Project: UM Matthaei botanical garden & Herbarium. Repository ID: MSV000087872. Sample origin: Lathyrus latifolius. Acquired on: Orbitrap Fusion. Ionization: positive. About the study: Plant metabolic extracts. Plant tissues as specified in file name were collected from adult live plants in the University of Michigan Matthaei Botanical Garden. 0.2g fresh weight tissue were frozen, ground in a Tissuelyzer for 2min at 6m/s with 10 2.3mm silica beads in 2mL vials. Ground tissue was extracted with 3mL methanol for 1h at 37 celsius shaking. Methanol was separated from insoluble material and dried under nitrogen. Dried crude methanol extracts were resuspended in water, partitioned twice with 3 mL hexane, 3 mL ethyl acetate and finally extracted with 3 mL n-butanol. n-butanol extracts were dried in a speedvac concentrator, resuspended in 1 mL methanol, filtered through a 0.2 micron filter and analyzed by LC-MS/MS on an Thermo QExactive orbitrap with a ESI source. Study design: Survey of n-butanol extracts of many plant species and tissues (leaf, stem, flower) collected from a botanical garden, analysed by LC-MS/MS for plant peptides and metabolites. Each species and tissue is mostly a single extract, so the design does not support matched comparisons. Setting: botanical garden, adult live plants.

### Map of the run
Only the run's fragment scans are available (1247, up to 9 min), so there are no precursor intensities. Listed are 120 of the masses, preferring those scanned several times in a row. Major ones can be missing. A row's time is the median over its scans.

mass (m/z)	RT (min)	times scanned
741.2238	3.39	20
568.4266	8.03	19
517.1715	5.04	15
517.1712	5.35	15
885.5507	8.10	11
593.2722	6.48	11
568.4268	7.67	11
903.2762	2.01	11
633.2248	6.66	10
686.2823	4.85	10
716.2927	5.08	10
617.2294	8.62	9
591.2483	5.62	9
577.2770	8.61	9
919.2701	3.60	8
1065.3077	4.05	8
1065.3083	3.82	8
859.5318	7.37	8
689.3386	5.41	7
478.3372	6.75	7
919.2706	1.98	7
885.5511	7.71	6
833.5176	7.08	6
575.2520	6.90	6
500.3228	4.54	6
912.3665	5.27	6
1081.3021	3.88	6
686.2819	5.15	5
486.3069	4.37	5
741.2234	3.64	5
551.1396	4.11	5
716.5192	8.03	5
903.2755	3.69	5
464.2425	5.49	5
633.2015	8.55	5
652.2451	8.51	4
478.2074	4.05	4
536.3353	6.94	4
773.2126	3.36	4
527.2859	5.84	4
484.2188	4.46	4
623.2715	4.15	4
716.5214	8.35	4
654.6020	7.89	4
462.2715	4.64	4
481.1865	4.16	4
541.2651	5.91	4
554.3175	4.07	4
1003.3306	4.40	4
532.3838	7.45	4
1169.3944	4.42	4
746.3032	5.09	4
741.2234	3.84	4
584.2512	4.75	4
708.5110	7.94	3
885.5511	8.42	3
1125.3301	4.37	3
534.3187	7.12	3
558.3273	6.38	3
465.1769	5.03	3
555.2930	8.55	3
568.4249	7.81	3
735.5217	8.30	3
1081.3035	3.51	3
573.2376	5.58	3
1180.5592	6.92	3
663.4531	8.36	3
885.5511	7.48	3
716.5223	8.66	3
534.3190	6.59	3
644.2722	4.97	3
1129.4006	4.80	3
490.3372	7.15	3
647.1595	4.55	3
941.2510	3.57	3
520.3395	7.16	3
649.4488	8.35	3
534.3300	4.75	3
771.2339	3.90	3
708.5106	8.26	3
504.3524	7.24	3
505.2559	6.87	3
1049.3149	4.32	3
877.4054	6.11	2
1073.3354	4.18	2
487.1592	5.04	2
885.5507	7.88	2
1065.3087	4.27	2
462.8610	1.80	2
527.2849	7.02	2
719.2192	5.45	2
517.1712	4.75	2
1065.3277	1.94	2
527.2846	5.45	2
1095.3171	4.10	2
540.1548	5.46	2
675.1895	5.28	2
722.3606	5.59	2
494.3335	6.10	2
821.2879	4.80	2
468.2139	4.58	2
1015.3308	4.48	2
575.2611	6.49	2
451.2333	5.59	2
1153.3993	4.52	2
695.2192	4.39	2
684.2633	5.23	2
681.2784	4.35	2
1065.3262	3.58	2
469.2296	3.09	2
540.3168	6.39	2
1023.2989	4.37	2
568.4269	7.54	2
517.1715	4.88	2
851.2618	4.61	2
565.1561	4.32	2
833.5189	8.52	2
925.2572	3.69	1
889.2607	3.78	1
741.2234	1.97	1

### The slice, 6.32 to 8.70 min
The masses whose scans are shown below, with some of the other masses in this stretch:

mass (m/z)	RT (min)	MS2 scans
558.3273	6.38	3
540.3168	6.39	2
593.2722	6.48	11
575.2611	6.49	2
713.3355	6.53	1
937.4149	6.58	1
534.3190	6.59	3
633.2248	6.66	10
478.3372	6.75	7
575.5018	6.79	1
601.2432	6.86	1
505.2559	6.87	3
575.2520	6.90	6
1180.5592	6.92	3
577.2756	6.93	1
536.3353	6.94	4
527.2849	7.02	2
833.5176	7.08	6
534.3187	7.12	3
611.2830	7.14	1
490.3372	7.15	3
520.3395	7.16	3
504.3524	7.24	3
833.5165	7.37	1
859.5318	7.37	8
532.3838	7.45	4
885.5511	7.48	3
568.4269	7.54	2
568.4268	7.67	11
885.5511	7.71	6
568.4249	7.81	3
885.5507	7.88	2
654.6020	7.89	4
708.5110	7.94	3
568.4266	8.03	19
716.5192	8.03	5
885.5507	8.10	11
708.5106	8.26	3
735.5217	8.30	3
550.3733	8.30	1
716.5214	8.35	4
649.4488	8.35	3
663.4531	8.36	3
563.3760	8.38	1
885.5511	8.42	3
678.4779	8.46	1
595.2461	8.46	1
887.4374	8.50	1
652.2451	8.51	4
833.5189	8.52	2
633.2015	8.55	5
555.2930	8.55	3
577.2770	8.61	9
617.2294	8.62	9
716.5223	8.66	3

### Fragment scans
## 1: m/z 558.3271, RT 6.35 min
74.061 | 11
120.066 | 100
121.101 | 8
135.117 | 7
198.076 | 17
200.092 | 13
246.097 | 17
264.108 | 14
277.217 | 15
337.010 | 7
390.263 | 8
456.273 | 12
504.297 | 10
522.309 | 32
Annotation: Ion formula C28H48NO10+; adduct and structure open. Confidence 0.99.
Fragment ions: 522.309: C28H44NO8+ loss of 2 H2O | 504.297: C28H42NO7+ loss of 3 H2O | 390.263: C23H36NO4+ | 277.217: C18H29O2+ | 264.108: C10H18NO7+ | 246.097: C10H16NO6+ | 200.092: C9H14NO4+ | 198.076: C9H12NO4+ | 135.117: C10H15+ | 121.101: C9H13+ | 120.066: C4H10NO3+ | 74.061: C3H8NO+

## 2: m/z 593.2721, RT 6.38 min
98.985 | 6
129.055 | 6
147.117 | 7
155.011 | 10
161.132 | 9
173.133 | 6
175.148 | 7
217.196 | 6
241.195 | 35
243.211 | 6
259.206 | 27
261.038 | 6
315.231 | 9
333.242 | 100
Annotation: Probably LPI 18:4, C27H45O12P, as [M+H]+. Confidence 0.83.
Fragment ions: 333.242: C21H33O3+ | 315.231: C21H31O2+ | 261.038: C6H14O9P+ | 259.206: C18H27O+ | 243.211: C18H27+ | 241.195: C18H25+ | 217.196: C16H25+ | 175.148: C13H19+ | 173.133: C13H17+ | 161.132: C12H17+ | 155.011: C3H8O5P+ | 147.117: C11H15+ | 129.055: C6H9O3+ | 98.985: H4O4P+

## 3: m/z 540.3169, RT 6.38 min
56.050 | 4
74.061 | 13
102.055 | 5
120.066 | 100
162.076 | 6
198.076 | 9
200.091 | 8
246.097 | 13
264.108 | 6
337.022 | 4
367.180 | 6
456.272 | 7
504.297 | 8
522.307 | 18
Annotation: Ion formula C28H46NO9+; adduct and structure open. Confidence 0.96.
Fragment ions: 522.307: C28H44NO8+ loss of H2O | 504.297: C28H42NO7+ loss of 2 H2O | 264.108: C10H18NO7+ | 246.097: C10H16NO6+ | 200.091: C9H14NO4+ | 198.076: C9H12NO4+ | 162.076: C6H12NO4+ | 120.066: C4H10NO3+ | 102.055: C4H8NO2+ | 74.061: C3H8NO+

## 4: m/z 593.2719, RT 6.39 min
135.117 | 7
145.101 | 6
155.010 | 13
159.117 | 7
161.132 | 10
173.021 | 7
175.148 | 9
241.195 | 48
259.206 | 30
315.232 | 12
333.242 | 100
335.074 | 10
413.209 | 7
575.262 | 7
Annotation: Probably LPI 18:4, C27H45O12P, as [M+H]+. Confidence 0.83.
Fragment ions: 575.262: C27H44O11P+ loss of H2O | 413.209: C21H34O6P+ | 335.074: C9H20O11P+ | 333.242: C21H33O3+ | 315.232: C21H31O2+ | 259.206: C18H27O+ | 241.195: C18H25+ | 175.148: C13H19+ | 173.021: C3H10O6P+ | 161.132: C12H17+ | 159.117: C12H15+ | 155.010: C3H8O5P+ | 145.101: C11H13+ | 135.117: C10H15+

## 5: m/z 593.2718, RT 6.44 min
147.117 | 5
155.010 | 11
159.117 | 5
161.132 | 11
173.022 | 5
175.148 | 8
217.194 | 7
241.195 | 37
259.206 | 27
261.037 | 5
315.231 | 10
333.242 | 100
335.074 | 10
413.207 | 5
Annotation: Probably LPI 18:4, C27H45O12P, as [M+H]+. Confidence 0.83.
Fragment ions: 335.074: C9H20O11P+ | 333.242: C21H33O3+ | 315.231: C21H31O2+ | 261.037: C6H14O9P+ | 259.206: C18H27O+ | 241.195: C18H25+ | 175.148: C13H19+ | 173.022: C3H10O6P+ | 161.132: C12H17+ | 159.117: C12H15+ | 155.010: C3H8O5P+ | 147.117: C11H15+

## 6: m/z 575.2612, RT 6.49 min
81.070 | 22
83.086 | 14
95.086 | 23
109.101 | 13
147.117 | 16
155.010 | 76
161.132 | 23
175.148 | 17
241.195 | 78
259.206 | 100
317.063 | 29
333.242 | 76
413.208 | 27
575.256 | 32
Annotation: Appears at about the same time as scan 2, and the two masses fit one molecule, C27H45O12P, as [M+H]+ there and [M+H-H2O]+ here. Probably LPI 18:4, C27H45O12P, as [M+H-H2O]+. Confidence 0.83.
Fragment ions: 413.208: C21H34O6P+ | 333.242: C21H33O3+ | 317.063: C9H18O10P+ | 259.206: C18H27O+ | 241.195: C18H25+ | 175.148: C13H19+ | 161.132: C12H17+ | 155.010: C3H8O5P+ | 147.117: C11H15+ | 109.101: C8H13+ | 95.086: C7H11+ | 83.086: C6H11+ | 81.070: C6H9+

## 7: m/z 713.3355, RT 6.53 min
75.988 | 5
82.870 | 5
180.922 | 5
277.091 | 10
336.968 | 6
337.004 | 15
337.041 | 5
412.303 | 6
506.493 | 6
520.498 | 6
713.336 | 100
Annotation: Tentative composition C35H53O15+. This ion alone may not settle the call.

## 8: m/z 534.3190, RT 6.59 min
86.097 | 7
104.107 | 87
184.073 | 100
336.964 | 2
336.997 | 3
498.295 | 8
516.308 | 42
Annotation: Probably PC 18:2, C26H48NO8P, as [M+H]+. Confidence 0.87.
Fragment ions: 516.308: C26H47NO7P+ loss of H2O | 184.073: C5H15NO4P+ | 104.107: C5H14NO+ | 86.097: C5H12N+

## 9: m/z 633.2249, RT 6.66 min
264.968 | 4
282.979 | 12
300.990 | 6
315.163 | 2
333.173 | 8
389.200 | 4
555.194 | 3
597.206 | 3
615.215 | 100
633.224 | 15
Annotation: Mass differences fit H2O to 615.215. Ranked ion formulas (unconfirmed): C34H37N2O8S+ 0.16. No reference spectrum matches.

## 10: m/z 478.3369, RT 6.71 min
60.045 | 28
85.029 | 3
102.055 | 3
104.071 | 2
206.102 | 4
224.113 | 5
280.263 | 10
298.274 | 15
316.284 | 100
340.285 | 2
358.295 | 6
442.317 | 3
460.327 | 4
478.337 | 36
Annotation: Tentatively the lipid HexCer 18:0;O2 (C24H47NO8, [M+H]+). Confidence 0.62.
Fragment ions: 478.337: precursor | 460.327: C24H46NO7+ loss of H2O | 358.295: C20H40NO4+ | 316.284: C18H38NO3+ | 298.274: C18H36NO2+ | 280.263: C18H34NO+ | 224.113: C8H18NO6+ | 60.045: C2H6NO+

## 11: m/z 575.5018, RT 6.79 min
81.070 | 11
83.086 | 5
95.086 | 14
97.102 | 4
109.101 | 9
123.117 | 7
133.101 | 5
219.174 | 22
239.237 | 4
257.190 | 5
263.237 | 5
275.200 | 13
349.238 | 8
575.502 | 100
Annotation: Ion formula C37H67O4+; adduct and structure open. A better scan would help confirm this. Confidence 0.93.
Fragment ions: 575.502: precursor | 349.238: C21H33O4+ | 275.200: C18H27O2+ | 263.237: C18H31O+ | 257.190: C18H25O+ | 239.237: C16H31O+ | 219.174: C15H23O+ | 133.101: C10H13+ | 123.117: C9H15+ | 109.101: C8H13+ | 97.102: C7H13+ | 95.086: C7H11+ | 83.086: C6H11+ | 81.070: C6H9+

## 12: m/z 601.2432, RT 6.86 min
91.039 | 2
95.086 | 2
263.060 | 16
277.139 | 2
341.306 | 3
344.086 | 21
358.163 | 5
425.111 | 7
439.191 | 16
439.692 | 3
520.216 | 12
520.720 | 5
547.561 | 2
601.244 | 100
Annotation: Mass differences fit C6H10O5 to 439.191, C12H20O10 to 277.139. Small ions: 95.086 C7H11+, 91.039 C3H7O3+. No confident formula. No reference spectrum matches.

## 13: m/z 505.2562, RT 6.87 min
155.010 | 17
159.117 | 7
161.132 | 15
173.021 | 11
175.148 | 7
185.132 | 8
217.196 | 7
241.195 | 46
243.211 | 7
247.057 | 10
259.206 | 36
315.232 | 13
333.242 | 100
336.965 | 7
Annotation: Probably LPG 18:4, C24H41O9P, as [M+H]+. Confidence 0.82.
Fragment ions: 333.242: C21H33O3+ | 315.232: C21H31O2+ | 259.206: C18H27O+ | 247.057: C6H16O8P+ | 243.211: C18H27+ | 241.195: C18H25+ | 217.196: C16H25+ | 185.132: C14H17+ | 175.148: C13H19+ | 173.021: C3H10O6P+ | 161.132: C12H17+ | 159.117: C12H15+ | 155.010: C3H8O5P+

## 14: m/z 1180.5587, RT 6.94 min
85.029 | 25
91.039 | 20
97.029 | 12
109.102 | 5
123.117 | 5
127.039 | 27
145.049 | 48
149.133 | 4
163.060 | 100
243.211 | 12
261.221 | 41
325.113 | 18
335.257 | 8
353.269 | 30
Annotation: Small ions: 97.029 C5H5O2+, 91.039 C3H7O3+, 85.029 C4H5O2+. No confident formula. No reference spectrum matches.

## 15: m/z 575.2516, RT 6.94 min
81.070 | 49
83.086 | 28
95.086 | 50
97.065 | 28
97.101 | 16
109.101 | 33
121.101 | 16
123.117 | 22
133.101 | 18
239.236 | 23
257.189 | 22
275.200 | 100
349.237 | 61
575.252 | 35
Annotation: Ranked ion formulas (unconfirmed): C30H39O11+ 0.63. Assuming C30H39O11+: assigned product ions: 349.237 C21H33O4+, 275.200 C18H27O2+, 239.236 C16H31O+, 133.101 C10H13+, 123.117 C9H15+, 121.101 C9H13+, 109.101 C8H13+, 97.101 C7H13+, 97.065 C6H9O+, 95.086 C7H11+, 83.086 C6H11+, 81.070 C6H9+. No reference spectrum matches.

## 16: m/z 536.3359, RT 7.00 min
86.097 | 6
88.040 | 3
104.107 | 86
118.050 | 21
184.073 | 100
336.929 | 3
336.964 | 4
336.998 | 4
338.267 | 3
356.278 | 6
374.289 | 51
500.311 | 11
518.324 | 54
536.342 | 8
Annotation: Likely formula C26H50NO8P ([M+H]+, ion C26H51NO8P+). Confidence 0.76.
Fragment ions: 518.324: C26H49NO7P+ loss of H2O | 374.289: C20H40NO5+ | 184.073: C5H15NO4P+ | 118.050: C4H8NO3+ | 104.107: C5H14NO+ | 86.097: C5H12N+

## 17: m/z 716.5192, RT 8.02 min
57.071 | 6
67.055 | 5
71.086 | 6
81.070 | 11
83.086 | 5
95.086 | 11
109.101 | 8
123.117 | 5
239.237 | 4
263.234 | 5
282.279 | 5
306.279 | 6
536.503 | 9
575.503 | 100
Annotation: Lipid: PE 34:2 (C39H74NO8P, [M+H]+). Sum composition; the individual chains are not resolved.
Fragment ions: 575.503: C37H67O4+ | 536.503: C34H66NO3+ | 306.279: C20H36NO+ | 282.279: C18H36NO+ | 239.237: C16H31O+ | 123.117: C9H15+ | 109.101: C8H13+ | 95.086: C7H11+ | 83.086: C6H11+ | 81.070: C6H9+ | 71.086: C5H11+ | 67.055: C5H7+ | 57.071: C4H9+

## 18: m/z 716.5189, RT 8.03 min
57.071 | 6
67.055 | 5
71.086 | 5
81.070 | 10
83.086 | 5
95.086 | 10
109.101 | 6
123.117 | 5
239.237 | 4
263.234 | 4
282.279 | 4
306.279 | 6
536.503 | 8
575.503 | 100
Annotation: Fragments are those of a phosphatidylethanolamine. Mass fits PE 34:2, C39H74NO8P, as [M+H]+.
Fragment ions: 575.503: C37H67O4+ | 536.503: C34H66NO3+ | 306.279: C20H36NO+ | 239.237: C16H31O+ | 123.117: C9H15+ | 109.101: C8H13+ | 95.086: C7H11+ | 83.086: C6H11+ | 81.070: C6H9+ | 71.086: C5H11+ | 67.055: C5H7+ | 57.071: C4H9+

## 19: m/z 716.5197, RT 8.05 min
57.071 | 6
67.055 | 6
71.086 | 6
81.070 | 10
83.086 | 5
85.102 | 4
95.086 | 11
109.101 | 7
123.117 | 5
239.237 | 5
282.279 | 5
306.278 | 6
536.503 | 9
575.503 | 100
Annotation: PE 34:2, C39H74NO8P, [M+H]+; phosphatidylethanolamine by its class-specific fragments.
Fragment ions: 575.503: C37H67O4+ | 536.503: C34H66NO3+ | 306.278: C20H36NO+ | 282.279: C18H36NO+ | 239.237: C16H31O+ | 123.117: C9H15+ | 109.101: C8H13+ | 95.086: C7H11+ | 83.086: C6H11+ | 81.070: C6H9+ | 71.086: C5H11+ | 67.055: C5H7+ | 57.071: C4H9+

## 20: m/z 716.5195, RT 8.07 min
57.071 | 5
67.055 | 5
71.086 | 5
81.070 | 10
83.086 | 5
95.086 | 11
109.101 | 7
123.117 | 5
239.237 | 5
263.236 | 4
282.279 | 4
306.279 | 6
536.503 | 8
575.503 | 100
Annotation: phosphatidylethanolamine; PE 34:2; C39H74NO8P; [M+H]+.
Fragment ions: 575.503: C37H67O4+ | 536.503: C34H66NO3+ | 306.279: C20H36NO+ | 239.237: C16H31O+ | 123.117: C9H15+ | 109.101: C8H13+ | 95.086: C7H11+ | 83.086: C6H11+ | 81.070: C6H9+ | 71.086: C5H11+ | 67.055: C5H7+ | 57.071: C4H9+

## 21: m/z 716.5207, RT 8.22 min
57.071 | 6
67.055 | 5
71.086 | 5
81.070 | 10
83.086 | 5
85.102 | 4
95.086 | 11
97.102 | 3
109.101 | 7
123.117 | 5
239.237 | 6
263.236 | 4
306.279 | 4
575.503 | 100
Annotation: Lipid: PE 34:2 (C39H74NO8P, [M+H]+).
Fragment ions: 575.503: C37H67O4+ | 306.279: C20H36NO+ | 239.237: C16H31O+ | 123.117: C9H15+ | 109.101: C8H13+ | 95.086: C7H11+ | 83.086: C6H11+ | 81.070: C6H9+ | 71.086: C5H11+ | 67.055: C5H7+ | 57.071: C4H9+

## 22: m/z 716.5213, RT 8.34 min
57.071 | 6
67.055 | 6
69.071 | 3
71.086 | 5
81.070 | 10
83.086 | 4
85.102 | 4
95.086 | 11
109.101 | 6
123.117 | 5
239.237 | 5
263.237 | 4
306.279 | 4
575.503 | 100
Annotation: Fragments are those of a phosphatidylethanolamine. Mass fits PE 34:2, C39H74NO8P, as [M+H]+.
Fragment ions: 575.503: C37H67O4+ | 306.279: C20H36NO+ | 263.237: C18H31O+ | 239.237: C16H31O+ | 123.117: C9H15+ | 109.101: C8H13+ | 95.086: C7H11+ | 83.086: C6H11+ | 81.070: C6H9+ | 71.086: C5H11+ | 67.055: C5H7+ | 57.071: C4H9+

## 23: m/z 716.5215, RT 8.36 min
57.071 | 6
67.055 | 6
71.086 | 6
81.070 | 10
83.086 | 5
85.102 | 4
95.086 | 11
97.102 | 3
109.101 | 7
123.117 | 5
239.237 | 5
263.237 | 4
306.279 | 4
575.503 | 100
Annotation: Lipid: PE 34:2 (C39H74NO8P, [M+H]+).
Fragment ions: 575.503: C37H67O4+ | 239.237: C16H31O+ | 123.117: C9H15+ | 109.101: C8H13+ | 95.086: C7H11+ | 83.086: C6H11+ | 81.070: C6H9+ | 71.086: C5H11+ | 67.055: C5H7+ | 57.071: C4H9+

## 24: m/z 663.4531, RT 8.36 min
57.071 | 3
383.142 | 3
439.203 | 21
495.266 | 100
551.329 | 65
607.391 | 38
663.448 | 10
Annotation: [M+H]+ of Tris(2,4-di-tert-butylphenyl)phosphate (C42H63O4P); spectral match. CC(C)(C)c1ccc(OP(=O)(Oc2ccc(C(C)(C)C)cc2C(C)(C)C)Oc2ccc(C(C)(C)C)cc2C(C)(C)C)c(C(C)(C)C)c1.
Fragment ions: 663.448: precursor | 607.391: C38H56O4P+ loss of C4H8 | 551.329: C34H48O4P+ | 495.266: C30H40O4P+ | 439.203: C26H32O4P+ | 383.142: C22H24O4P+

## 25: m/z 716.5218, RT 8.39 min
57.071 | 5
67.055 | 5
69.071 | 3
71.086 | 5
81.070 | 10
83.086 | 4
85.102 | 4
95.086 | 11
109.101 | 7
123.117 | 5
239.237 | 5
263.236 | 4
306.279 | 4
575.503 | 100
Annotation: Level 3: PE 34:2 | C39H74NO8P | [M+H]+. Only the total of carbons and double bonds is known.
Fragment ions: 575.503: C37H67O4+ | 263.236: C18H31O+ | 239.237: C16H31O+ | 123.117: C9H15+ | 109.101: C8H13+ | 95.086: C7H11+ | 83.086: C6H11+ | 81.070: C6H9+ | 71.086: C5H11+ | 67.055: C5H7+ | 57.071: C4H9+

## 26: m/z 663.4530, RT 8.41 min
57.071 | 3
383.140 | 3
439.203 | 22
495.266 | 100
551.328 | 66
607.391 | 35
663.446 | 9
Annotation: Putatively Tris(2,4-di-tert-butylphenyl)phosphate (C42H63O4P, [M+H]+): CC(C)(C)c1ccc(OP(=O)(Oc2ccc(C(C)(C)C)cc2C(C)(C)C)Oc2ccc(C(C)(C)C)cc2C(C)(C)C)c(C(C)(C)C)c1. Compound class: Organic phosphoric acids and derivatives.
Fragment ions: 607.391: C38H56O4P+ loss of C4H8 | 551.328: C34H48O4P+ | 495.266: C30H40O4P+ | 439.203: C26H32O4P+ | 383.140: C22H24O4P+

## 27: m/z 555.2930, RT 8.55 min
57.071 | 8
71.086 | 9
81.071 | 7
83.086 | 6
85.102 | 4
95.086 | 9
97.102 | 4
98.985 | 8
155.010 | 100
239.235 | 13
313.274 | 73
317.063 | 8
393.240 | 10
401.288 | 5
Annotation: [M+H-H2O]+ of LPI 16:0, C25H49O12P. Confidence 0.91.
Fragment ions: 393.240: C19H38O6P+ | 317.063: C9H18O10P+ | 313.274: C19H37O3+ | 155.010: C3H8O5P+ | 98.985: H4O4P+ | 97.102: C7H13+ | 95.086: C7H11+ | 85.102: C6H13+ | 83.086: C6H11+ | 81.071: C6H9+ | 71.086: C5H11+ | 57.071: C4H9+

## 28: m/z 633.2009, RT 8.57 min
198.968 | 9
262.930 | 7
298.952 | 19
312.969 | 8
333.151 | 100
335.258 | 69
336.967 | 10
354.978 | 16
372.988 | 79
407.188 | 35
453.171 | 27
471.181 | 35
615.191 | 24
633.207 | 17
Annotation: Level 4: C29H35BrF2N6O3 | [M+H]+.
Fragment ions: 633.207: precursor | 615.191: C29H34BrF2N6O2+ loss of H2O | 453.171: C23H32BrF2N2+ | 198.968: C4H6BrF2N2+

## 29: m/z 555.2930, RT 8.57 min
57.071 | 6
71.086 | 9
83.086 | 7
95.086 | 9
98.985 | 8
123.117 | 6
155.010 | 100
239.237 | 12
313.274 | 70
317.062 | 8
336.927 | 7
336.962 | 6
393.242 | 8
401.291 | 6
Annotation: [M+H-H2O]+ of LPI 16:0, C25H49O12P. Confidence 0.91.
Fragment ions: 401.291: C22H41O6+ | 393.242: C19H38O6P+ | 313.274: C19H37O3+ | 239.237: C16H31O+ | 155.010: C3H8O5P+ | 123.117: C9H15+ | 98.985: H4O4P+ | 95.086: C7H11+ | 83.086: C6H11+ | 71.086: C5H11+ | 57.071: C4H9+

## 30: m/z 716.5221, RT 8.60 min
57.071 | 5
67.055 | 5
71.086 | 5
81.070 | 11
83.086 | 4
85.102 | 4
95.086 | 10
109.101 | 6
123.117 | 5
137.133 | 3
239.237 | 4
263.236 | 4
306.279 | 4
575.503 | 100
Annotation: Level 3: PE 34:2 | C39H74NO8P | [M+H]+.
Fragment ions: 575.503: C37H67O4+ | 263.236: C18H31O+ | 239.237: C16H31O+ | 123.117: C9H15+ | 109.101: C8H13+ | 95.086: C7H11+ | 81.070: C6H9+ | 71.086: C5H11+ | 67.055: C5H7+ | 57.071: C4H9+

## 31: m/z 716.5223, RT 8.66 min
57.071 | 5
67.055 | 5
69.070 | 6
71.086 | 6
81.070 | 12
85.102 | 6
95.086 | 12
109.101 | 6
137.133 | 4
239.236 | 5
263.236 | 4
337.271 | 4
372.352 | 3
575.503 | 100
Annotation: [M+H]+ of PE 34:2, C39H74NO8P (rule-based lipid annotation).
Fragment ions: 575.503: C37H67O4+ | 109.101: C8H13+ | 95.086: C7H11+ | 85.102: C6H13+ | 81.070: C6H9+ | 71.086: C5H11+ | 69.070: C5H9+ | 67.055: C5H7+ | 57.071: C4H9+

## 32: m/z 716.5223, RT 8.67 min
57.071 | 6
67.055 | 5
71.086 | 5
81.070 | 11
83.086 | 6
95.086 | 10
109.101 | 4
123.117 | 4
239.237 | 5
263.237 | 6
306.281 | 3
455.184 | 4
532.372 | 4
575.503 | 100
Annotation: [M+H]+ of PE 34:2, C39H74NO8P (rule-based lipid annotation). Only the total of carbons and double bonds is known.
Fragment ions: 575.503: C37H67O4+ | 263.237: C18H31O+ | 239.237: C16H31O+ | 109.101: C8H13+ | 95.086: C7H11+ | 83.086: C6H11+ | 81.070: C6H9+ | 71.086: C5H11+ | 67.055: C5H7+ | 57.071: C4H9+

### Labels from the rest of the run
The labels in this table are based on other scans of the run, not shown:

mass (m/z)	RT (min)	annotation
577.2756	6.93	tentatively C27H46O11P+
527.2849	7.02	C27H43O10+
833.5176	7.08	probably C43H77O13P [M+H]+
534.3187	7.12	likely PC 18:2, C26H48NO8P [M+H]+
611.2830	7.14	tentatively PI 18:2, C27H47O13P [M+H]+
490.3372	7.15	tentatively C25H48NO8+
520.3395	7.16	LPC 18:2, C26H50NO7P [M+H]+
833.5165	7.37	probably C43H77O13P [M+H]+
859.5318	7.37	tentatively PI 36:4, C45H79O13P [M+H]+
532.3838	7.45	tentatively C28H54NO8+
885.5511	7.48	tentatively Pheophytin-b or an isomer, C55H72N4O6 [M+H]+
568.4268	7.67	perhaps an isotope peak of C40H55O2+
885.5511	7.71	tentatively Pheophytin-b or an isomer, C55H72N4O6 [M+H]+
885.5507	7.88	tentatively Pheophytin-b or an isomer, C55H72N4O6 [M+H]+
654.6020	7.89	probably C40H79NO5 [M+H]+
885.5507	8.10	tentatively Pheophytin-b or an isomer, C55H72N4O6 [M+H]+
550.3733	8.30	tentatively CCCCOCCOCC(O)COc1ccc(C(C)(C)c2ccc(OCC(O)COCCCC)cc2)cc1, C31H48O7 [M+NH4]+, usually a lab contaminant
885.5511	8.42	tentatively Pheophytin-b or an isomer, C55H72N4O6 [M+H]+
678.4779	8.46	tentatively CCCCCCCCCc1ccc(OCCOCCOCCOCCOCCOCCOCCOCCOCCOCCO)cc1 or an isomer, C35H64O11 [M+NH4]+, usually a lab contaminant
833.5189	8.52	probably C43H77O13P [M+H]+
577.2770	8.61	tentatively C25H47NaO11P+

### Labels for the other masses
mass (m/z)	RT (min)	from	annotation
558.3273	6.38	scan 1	C28H48NO10+
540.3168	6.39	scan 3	C28H46NO9+
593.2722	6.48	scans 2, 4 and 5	likely LPI 18:4, C27H45O12P [M+H]+
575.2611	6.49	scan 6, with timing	probably [M+H-H2O]+ of the molecule that gives 593.2722 (likely LPI 18:4)
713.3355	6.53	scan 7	tentatively C35H53O15+
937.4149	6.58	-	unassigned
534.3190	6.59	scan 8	likely PC 18:2, C26H48NO8P [M+H]+
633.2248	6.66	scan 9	unassigned
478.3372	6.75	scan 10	tentatively HexCer 18:0;O2, C24H47NO8 [M+H]+
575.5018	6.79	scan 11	probably C37H67O4+
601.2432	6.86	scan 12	unassigned
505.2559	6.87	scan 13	likely LPG 18:4, C24H41O9P [M+H]+
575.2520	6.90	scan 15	unassigned
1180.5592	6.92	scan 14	unassigned
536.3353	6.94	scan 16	probably C26H50NO8P [M+H]+
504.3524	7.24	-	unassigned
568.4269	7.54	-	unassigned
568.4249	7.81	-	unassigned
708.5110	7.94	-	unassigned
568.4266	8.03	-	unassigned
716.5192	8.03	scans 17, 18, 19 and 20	PE 34:2, C39H74NO8P [M+H]+
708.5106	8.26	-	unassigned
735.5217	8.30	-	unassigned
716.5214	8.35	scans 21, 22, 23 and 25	PE 34:2, C39H74NO8P [M+H]+
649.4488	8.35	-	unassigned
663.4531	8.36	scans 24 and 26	putatively Tris(2,4-di-tert-butylphenyl)phosphate, C42H63O4P [M+H]+, usually a lab contaminant
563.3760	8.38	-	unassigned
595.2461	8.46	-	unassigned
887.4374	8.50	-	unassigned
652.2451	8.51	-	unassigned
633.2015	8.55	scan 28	probably C29H35BrF2N6O3 [M+H]+
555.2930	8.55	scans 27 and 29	LPI 16:0, C25H49O12P [M+H-H2O]+
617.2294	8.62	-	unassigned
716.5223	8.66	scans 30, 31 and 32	PE 34:2, C39H74NO8P [M+H]+

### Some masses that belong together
- At 6.48 min, 2 masses probably come from one molecule, likely LPI 18:4 (C27H45O12P): 593.2722 [M+H]+ and 575.2611 [M+H-H2O]+.